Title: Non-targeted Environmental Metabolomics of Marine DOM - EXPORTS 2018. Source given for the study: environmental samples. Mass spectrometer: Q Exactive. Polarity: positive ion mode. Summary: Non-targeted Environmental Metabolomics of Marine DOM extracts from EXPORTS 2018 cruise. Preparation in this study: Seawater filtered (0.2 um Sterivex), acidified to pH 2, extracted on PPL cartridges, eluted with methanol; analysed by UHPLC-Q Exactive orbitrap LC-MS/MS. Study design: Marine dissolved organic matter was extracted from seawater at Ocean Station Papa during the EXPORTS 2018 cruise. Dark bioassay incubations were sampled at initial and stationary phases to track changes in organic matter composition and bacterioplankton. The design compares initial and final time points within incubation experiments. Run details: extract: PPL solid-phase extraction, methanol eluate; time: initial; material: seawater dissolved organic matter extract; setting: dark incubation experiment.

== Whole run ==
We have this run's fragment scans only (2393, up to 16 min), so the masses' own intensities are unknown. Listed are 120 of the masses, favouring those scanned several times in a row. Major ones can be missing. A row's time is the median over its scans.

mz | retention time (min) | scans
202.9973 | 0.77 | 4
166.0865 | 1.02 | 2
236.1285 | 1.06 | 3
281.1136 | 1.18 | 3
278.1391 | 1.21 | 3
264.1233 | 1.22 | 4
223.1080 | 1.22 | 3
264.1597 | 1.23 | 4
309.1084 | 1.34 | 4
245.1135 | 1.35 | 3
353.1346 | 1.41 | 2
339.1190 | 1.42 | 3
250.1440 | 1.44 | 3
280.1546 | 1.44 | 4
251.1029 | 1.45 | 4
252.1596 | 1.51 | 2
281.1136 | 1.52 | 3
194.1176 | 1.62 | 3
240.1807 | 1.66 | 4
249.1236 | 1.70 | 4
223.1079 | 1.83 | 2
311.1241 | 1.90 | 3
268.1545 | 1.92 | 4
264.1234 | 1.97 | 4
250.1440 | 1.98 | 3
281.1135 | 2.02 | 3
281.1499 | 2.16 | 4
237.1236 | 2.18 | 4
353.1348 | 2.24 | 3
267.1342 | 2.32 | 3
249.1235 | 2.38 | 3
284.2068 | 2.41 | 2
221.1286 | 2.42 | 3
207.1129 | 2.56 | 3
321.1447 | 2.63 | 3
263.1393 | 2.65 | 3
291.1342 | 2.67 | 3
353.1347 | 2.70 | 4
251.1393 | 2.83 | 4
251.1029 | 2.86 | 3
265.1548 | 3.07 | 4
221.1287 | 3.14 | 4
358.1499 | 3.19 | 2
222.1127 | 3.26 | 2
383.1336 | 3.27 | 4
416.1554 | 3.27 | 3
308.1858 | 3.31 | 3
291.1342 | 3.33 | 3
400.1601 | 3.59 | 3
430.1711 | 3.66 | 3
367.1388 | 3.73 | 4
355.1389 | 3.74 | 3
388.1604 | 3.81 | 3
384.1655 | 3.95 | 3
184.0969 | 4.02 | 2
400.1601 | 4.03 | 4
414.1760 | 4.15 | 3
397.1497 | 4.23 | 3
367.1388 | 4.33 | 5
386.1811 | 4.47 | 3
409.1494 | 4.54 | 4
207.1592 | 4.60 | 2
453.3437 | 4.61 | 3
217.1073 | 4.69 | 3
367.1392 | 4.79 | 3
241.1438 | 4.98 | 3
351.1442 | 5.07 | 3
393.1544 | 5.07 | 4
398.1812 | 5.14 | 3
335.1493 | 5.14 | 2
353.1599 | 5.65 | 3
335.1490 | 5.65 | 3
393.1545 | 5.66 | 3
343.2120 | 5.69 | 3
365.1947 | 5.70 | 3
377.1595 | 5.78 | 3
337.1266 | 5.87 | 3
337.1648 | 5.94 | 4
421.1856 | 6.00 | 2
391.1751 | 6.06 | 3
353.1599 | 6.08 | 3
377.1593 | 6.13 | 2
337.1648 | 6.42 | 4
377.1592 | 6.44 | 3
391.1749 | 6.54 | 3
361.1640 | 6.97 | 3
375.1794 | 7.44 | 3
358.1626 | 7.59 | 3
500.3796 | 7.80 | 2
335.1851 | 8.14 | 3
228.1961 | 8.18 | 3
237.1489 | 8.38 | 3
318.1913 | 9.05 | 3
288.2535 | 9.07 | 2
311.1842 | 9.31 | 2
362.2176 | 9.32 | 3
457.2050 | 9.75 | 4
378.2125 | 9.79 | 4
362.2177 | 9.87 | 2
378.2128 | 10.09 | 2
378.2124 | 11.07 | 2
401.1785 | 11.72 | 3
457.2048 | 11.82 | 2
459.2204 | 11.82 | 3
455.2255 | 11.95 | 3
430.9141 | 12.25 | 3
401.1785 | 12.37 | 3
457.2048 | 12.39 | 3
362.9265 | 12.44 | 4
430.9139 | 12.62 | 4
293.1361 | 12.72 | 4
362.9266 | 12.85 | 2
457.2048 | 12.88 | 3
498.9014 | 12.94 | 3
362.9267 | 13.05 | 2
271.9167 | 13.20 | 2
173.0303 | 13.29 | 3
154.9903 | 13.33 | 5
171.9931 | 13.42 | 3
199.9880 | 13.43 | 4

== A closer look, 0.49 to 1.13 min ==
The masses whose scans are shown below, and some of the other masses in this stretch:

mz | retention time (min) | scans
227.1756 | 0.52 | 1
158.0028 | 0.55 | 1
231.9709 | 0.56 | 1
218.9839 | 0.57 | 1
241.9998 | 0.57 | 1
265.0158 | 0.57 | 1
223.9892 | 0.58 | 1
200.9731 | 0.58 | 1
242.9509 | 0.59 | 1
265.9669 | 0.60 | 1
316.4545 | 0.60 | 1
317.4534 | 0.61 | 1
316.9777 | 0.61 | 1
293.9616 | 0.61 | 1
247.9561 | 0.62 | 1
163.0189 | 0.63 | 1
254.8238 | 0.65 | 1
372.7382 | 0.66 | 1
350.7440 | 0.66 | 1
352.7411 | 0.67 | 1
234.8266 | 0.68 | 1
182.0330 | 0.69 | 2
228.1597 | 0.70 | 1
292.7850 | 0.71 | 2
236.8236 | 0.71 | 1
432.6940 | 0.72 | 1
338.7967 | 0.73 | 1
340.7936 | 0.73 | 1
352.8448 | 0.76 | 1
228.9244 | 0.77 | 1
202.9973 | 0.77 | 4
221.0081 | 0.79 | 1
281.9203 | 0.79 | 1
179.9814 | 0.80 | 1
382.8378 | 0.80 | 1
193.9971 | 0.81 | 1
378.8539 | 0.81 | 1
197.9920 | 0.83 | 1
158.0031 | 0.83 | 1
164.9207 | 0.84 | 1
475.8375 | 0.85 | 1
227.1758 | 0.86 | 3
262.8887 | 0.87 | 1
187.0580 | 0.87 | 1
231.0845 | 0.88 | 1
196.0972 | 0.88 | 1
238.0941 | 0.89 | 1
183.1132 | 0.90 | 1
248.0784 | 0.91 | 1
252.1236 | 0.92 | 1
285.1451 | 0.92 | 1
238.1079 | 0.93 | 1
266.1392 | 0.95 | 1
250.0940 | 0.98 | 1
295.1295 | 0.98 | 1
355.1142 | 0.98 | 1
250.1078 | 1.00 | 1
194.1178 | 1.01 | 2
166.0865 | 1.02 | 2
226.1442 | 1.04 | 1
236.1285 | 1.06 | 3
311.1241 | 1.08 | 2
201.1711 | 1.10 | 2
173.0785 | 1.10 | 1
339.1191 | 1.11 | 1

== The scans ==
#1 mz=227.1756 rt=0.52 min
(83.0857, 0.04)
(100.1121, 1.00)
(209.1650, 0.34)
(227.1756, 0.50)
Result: Ion formula C12H23N2O2+; adduct and structure open.
Peaks:
- 100.1121 C6H14N+
- 209.1650 C12H21N2O+
- 227.1756 C12H23N2O2+ (precursor)

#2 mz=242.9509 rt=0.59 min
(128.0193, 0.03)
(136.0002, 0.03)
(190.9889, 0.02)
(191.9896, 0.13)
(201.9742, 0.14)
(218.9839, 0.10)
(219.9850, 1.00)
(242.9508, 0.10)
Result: Reads as inorganic or metal-containing ion.

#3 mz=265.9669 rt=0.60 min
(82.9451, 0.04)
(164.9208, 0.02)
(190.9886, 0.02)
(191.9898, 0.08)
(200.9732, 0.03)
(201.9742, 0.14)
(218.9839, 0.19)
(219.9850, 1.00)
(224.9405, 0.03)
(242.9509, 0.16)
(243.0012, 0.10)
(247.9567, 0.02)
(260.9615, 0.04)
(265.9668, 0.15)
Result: Reads as inorganic or metal-containing ion.

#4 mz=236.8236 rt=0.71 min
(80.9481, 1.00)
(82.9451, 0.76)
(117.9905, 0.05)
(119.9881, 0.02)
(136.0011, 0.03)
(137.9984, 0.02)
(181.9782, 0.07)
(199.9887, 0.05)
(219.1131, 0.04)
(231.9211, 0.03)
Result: Reads as inorganic or metal-containing ion.

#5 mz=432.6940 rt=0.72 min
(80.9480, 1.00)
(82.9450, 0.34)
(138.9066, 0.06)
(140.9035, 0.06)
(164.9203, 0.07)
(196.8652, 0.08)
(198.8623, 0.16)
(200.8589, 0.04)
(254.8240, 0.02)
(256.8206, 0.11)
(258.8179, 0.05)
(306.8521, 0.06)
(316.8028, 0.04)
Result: Reads as inorganic or metal-containing ion.

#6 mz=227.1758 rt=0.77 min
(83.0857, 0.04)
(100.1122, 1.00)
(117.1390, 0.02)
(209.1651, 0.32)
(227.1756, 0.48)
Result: Ion formula C12H23N2O2+; adduct and structure open.
Peaks:
- 83.0857 C6H11+
- 100.1122 C6H14N+
- 209.1651 C12H21N2O+
- 227.1756 C12H23N2O2+ (precursor)

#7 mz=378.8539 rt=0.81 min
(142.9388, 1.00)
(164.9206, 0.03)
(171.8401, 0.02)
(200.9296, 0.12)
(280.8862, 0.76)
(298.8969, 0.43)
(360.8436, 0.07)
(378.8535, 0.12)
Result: Reads as inorganic or metal-containing ion.

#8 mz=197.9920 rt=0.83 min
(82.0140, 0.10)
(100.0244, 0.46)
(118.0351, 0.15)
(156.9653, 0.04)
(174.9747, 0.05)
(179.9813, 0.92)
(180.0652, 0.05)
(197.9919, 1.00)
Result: Precursor loses H2O to 179.9813, SO3 to 118.0351.

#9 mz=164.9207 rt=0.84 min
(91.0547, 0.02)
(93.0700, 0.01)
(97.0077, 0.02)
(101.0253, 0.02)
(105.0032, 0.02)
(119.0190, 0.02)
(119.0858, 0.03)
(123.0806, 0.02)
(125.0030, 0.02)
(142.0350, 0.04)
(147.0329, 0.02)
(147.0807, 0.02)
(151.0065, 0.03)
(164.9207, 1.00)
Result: Unassigned.

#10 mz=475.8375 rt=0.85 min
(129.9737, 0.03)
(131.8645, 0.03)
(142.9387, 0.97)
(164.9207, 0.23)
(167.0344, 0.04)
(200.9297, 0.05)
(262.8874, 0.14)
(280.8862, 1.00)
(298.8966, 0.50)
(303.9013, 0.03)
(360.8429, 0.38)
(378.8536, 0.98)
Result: Reads as inorganic or metal-containing ion.

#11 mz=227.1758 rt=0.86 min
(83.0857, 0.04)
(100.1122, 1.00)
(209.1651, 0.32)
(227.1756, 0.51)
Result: Ion formula C12H23N2O2+; adduct and structure open.
Peaks:
- 83.0857 C6H11+
- 100.1122 C6H14N+
- 209.1651 C12H21N2O+
- 227.1756 C12H23N2O2+ (precursor)

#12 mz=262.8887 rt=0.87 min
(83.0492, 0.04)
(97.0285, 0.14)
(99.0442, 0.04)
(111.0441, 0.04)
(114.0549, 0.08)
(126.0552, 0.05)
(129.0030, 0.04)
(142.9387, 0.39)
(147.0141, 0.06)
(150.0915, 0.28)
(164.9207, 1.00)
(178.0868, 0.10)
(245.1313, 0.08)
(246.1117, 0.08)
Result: Reads as inorganic or metal-containing ion. This scan alone may not settle the call.

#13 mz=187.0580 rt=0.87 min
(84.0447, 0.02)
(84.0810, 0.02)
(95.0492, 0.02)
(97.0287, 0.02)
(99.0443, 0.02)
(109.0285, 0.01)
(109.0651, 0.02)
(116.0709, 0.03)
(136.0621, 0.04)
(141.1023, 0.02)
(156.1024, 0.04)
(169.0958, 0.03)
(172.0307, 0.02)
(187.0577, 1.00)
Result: Low-mass fragments fit 136.0621 C5H6N5+, 84.0447 C4H6NO+. Often a marker: 136.0621 (protonated adenine), 84.0447 (glutamate or glutamine fragment); isomers are possible.

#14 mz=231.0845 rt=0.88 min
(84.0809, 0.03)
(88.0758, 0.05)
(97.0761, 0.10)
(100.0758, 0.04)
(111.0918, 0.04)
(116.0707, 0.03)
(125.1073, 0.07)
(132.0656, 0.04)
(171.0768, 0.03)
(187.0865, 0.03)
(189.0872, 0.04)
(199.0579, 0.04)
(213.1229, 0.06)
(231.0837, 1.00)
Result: Precursor loses CH4O to 199.0579. Low-mass fragments fit 171.0768 C7H11N2O3+, 111.0918 C6H11N2+, 100.0758 C5H10NO+, 97.0761 C5H9N2+, 88.0758 C4H10NO+, 84.0809 C5H10N+. Often a marker: 84.0809 (lysine or pipecolate immonium); isomers are possible.

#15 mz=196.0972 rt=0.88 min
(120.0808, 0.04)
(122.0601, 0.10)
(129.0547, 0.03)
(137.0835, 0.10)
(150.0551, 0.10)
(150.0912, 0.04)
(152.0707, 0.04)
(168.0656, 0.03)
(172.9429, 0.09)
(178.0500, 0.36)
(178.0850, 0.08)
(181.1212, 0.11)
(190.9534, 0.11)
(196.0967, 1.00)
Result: Ion formula C10H14NO3+; adduct and structure open.

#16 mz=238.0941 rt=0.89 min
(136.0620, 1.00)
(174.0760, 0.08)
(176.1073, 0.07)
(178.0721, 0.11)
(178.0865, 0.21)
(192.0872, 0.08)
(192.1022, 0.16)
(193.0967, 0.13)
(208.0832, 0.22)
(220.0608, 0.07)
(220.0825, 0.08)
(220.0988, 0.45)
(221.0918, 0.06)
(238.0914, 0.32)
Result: Tentative composition C9H12N5O3+.
Peaks:
- 136.0620 C5H6N5+
- 178.0721 C7H8N5O+
- 192.0872 C8H10N5O+
- 193.0967 C8H11N5O+•
- 208.0832 C8H10N5O2+
- 220.0825 C9H10N5O2+
- 238.0914 C9H12N5O3+ (precursor)

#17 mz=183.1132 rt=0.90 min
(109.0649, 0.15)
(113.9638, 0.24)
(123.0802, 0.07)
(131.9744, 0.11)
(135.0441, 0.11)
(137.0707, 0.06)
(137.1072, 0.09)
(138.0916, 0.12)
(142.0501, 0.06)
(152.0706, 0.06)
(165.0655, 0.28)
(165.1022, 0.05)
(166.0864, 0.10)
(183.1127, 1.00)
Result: Tentative composition C9H15N2O2+. Another ion of the same compound would help confirm this.

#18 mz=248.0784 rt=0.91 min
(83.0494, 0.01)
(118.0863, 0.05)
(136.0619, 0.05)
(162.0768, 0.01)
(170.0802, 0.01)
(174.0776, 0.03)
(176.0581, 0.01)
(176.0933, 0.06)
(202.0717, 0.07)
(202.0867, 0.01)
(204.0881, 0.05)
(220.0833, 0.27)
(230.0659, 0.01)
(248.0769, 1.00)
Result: [M+H-H2O]+ of C10H11N5O4; best candidate, uncertain: 2-(7H-purin-6-ylamino)pentanedioic acid, O=C(O)CCC(Nc1ncnc2nc[nH]c12)C(=O)O.
Candidates for C10H11N5O4 [M+H-H2O]+, with the chance of each:
- 2-(7H-purin-6-ylamino)pentanedioic acid, O=C(O)CCC(Nc1ncnc2nc[nH]c12)C(=O)O 0.53
- none of these 0.47
Peaks:
- 83.0494 C5H7O+
- 136.0619 C5H6N5+
- 162.0768 C7H8N5+
- 174.0776 C8H8N5+
- 176.0933 C8H10N5+
- 202.0717 C9H8N5O+
- 204.0881 C9H10N5O+
- 220.0833 C9H10N5O2+
- 248.0769 C10H10N5O3+ (precursor)

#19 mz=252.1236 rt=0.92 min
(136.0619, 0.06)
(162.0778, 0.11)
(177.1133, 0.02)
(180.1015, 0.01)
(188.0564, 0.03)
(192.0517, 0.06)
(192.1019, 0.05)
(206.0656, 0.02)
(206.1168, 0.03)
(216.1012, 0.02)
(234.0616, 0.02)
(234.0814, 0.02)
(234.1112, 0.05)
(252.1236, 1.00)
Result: Tentative composition C13H18NO4+. This scan alone may not settle the call.

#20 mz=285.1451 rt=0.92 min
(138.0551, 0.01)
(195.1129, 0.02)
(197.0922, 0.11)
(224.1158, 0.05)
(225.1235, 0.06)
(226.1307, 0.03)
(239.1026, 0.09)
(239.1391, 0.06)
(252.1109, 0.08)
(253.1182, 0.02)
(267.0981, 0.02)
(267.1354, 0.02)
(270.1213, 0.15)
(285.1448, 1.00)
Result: Likely Palythene, CC=CNC1=C(OC)C(=NCC(=O)O)CC(O)(CO)C1 (C13H20N2O5, [M+H]+). Likely class: Carboxylic acids and derivatives.
Candidates for C13H20N2O5 [M+H]+, with the chance of each:
- Palythene, CC=CNC1=C(OC)C(=NCC(=O)O)CC(O)(CO)C1 0.76
- none of these 0.24
Peaks:
- 138.0551 C7H8NO2+
- 195.1129 C10H15N2O2+
- 197.0922 C9H13N2O3+
- 224.1158 C11H16N2O3+•
- 225.1235 C11H17N2O3+ (*N=C1CC(O)(CO)CC(NC=CC)=C1OC)
- 226.1307 C11H18N2O3+•
- 239.1026 C11H15N2O4+
- 239.1391 C12H19N2O3+
- 252.1109 C12H16N2O4+•
- 253.1182 C12H17N2O4+
- 270.1213 C12H18N2O5+•
- 285.1448 C13H21N2O5+ (precursor)

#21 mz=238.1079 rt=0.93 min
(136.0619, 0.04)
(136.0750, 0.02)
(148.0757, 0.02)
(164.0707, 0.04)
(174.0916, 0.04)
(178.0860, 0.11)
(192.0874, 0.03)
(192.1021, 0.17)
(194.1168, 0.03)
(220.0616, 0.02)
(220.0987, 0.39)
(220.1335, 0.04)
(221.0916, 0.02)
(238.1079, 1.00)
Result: Ion formula C12H16NO4+; adduct and structure open.

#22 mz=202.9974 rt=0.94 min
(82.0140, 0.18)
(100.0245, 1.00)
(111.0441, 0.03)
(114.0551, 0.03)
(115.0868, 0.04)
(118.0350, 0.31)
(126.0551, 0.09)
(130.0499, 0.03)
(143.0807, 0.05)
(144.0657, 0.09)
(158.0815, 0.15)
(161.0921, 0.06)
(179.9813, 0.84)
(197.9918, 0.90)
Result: Unassigned.

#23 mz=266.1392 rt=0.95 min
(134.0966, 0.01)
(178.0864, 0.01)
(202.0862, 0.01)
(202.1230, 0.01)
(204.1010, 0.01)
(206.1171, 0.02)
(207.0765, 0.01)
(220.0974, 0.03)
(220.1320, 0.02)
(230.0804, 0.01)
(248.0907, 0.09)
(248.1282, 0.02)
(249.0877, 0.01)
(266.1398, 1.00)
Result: Ion formula C14H20NO4+; adduct and structure open.

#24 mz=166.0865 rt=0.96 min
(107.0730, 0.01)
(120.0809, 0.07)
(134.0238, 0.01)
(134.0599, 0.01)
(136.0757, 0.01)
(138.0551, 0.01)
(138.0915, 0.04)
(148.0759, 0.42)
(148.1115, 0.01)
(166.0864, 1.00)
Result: Ion formula C9H12NO2+; adduct and structure open.
Peaks:
- 120.0809 C8H10N+
- 138.0915 C8H12NO+
- 148.0759 C9H10NO+
- 166.0864 C9H12NO2+ (precursor)

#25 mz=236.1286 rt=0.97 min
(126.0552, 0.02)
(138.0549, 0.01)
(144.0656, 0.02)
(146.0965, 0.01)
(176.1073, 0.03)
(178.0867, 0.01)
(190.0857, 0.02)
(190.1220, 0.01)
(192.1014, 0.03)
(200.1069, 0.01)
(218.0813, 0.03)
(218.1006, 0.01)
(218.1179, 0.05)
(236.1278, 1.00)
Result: Ion formula C13H18NO3+; adduct and structure open.
Peaks:
- 126.0552 C6H8NO2+
- 138.0549 C7H8NO2+
- 144.0656 C6H10NO3+
- 146.0965 C10H12N+
- 176.1073 C11H14NO+
- 178.0867 C10H12NO2+
- 190.0857 C11H12NO2+
- 190.1220 C12H16NO+
- 192.1014 C11H14NO2+
- 200.1069 C13H14NO+
- 218.1179 C13H16NO2+
- 236.1278 C13H18NO3+ (precursor)

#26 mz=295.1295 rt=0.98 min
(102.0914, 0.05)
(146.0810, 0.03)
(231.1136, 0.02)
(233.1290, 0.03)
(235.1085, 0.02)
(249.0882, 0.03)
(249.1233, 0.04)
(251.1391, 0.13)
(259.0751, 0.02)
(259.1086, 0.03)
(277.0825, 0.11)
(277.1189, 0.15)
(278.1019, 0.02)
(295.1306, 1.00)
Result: Ion formula C14H19N2O5+; adduct and structure open.
Peaks:
- 102.0914 C5H12NO+
- 146.0810 C6H12NO3+
- 231.1136 C13H15N2O2+
- 233.1290 C13H17N2O2+
- 235.1085 C12H15N2O3+
- 249.1233 C13H17N2O3+
- 251.1391 C13H19N2O3+
- 259.1086 C14H15N2O3+
- 277.1189 C14H17N2O4+
- 278.1019 C14H16NO5+
- 295.1306 C14H19N2O5+ (precursor)

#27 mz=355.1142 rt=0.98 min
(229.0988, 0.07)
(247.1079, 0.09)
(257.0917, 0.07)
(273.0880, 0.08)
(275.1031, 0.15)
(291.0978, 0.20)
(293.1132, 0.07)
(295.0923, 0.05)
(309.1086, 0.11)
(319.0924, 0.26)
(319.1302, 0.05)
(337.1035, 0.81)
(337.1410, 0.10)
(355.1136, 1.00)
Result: C15H19N2O8+; most likely C15H18N2O8 as [M+H]+. No structure assigned.
Candidates for C15H18N2O8 [M+H]+, with the chance of each:
- O=C(O)CCCC(NC=CC1=CC(C(=O)O)=NC(C(=O)O)C1)C(=O)O (in silico) 0.08
- Nc1c(CC(=O)O)c(N)c(CC(=O)O)c(CC(=O)O)c1CCC(=O)O 0.04
- Nc1c(CCC(=O)O)c(CC(=O)O)c(N)c(CC(=O)O)c1CC(=O)O 0.03
- none of these 0.85
Peaks:
- 247.1079 C13H15N2O3+
- 257.0917 C14H13N2O3+
- 273.0880 C14H13N2O4+
- 275.1031 C14H15N2O4+
- 291.0978 C14H15N2O5+
- 293.1132 C14H17N2O5+
- 295.0923 C13H15N2O6+
- 309.1086 C14H17N2O6+
- 319.0924 C15H15N2O6+
- 337.1035 C15H17N2O7+
- 355.1136 C15H19N2O8+ (precursor)

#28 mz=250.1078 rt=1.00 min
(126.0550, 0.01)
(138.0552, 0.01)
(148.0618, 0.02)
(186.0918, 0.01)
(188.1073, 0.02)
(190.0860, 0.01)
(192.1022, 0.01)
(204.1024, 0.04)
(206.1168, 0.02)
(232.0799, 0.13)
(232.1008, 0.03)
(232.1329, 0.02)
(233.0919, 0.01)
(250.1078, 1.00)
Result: Tentative composition C13H16NO4+.

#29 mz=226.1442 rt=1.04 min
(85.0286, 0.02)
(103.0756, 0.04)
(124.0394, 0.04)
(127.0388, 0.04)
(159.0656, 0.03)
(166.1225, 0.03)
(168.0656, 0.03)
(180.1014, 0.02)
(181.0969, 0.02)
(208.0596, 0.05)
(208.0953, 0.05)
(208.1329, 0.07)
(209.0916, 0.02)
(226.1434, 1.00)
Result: Precursor loses H2O to 208.1329, C2H6O to 180.1014, C2H4O2 to 166.1225. Low-mass fragments fit 168.0656 C8H10NO3+, 166.1225 C10H16NO+, 127.0388 C6H7O3+, 124.0394 C6H6NO2+, 103.0756 C5H11O2+, 85.0286 C4H5O2+.

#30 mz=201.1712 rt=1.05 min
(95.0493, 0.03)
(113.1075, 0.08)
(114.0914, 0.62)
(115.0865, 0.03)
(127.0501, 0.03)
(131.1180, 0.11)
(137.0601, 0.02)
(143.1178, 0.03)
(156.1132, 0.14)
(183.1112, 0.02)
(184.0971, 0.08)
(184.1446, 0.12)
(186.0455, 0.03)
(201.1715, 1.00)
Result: C9H21N4O+; most likely C9H20N4O as [M+H]+. No structure assigned.
Peaks:
- 95.0493 C6H7O+
- 113.1075 C6H13N2+
- 114.0914 C6H12NO+
- 115.0865 C5H11N2O+
- 131.1180 C6H15N2O+
- 143.1178 C7H15N2O+
- 156.1132 C7H14N3O+
- 184.1446 C9H18N3O+
- 201.1715 C9H21N4O+ (precursor)

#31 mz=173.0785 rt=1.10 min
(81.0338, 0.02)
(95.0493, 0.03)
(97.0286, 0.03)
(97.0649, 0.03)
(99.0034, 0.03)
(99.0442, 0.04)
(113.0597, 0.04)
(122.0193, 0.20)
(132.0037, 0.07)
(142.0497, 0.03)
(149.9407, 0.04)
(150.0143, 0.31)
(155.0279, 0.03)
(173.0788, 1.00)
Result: Tentative composition C6H14NaO4+.

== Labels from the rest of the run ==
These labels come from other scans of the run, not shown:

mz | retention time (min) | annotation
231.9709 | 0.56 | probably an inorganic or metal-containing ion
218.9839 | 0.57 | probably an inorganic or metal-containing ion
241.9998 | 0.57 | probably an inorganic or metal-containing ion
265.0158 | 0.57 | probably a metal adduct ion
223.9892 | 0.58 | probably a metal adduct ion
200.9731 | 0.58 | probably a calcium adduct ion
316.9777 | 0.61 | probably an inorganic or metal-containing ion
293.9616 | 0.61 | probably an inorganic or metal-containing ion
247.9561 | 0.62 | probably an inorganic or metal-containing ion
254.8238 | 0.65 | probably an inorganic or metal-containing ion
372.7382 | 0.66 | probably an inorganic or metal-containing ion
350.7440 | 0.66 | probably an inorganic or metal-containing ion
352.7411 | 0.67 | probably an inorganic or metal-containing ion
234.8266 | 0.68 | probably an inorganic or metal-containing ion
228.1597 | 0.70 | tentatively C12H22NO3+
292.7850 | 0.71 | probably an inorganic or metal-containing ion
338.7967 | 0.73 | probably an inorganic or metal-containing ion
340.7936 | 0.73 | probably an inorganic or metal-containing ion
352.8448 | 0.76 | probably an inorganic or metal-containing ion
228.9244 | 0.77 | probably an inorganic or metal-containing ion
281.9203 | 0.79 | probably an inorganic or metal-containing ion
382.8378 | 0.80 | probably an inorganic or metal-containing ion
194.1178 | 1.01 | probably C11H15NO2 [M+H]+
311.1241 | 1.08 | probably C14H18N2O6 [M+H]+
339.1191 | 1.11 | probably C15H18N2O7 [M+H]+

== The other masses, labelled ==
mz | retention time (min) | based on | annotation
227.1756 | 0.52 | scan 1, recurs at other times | C12H23N2O2+ (perhaps background, or a peak's tail)
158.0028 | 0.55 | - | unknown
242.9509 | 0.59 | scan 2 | probably an inorganic or metal-containing ion
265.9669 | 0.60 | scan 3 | probably an inorganic or metal-containing ion
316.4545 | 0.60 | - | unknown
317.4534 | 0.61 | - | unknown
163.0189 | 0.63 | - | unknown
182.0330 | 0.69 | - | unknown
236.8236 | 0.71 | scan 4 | probably an inorganic or metal-containing ion
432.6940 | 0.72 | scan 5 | probably an inorganic or metal-containing ion
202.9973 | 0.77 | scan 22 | unknown
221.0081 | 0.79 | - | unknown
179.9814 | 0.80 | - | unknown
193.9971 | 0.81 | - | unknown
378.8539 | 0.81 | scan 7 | probably an inorganic or metal-containing ion
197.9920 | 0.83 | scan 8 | unknown
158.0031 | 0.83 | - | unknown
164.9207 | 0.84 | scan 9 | unknown
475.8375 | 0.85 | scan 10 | probably an inorganic or metal-containing ion
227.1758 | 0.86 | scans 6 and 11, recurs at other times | C12H23N2O2+ (perhaps background, or a peak's tail)
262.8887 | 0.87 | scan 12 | probably an inorganic or metal-containing ion
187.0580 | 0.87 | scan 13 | unknown
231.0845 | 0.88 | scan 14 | unknown
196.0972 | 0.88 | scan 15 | probably C10H14NO3+
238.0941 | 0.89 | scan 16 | tentatively C9H12N5O3+
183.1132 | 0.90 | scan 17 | tentatively C9H15N2O2+
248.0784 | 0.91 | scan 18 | tentatively 2-(7H-purin-6-ylamino)pentanedioic acid, C10H11N5O4 [M+H-H2O]+
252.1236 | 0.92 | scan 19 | tentatively C13H18NO4+
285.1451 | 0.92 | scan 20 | likely Palythene, C13H20N2O5 [M+H]+
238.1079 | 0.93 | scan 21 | probably C12H16NO4+
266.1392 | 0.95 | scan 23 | probably C14H20NO4+
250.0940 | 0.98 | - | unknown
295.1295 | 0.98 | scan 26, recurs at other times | C14H19N2O5+ (perhaps background, or a peak's tail)
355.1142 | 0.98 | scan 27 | probably C15H18N2O8 [M+H]+
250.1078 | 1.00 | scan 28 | tentatively C13H16NO4+
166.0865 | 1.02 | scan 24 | C9H12NO2+
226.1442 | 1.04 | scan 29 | unknown
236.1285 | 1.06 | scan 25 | C13H18NO3+
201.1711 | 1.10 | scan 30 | probably C9H20N4O [M+H]+
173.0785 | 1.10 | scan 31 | tentatively C6H14NaO4+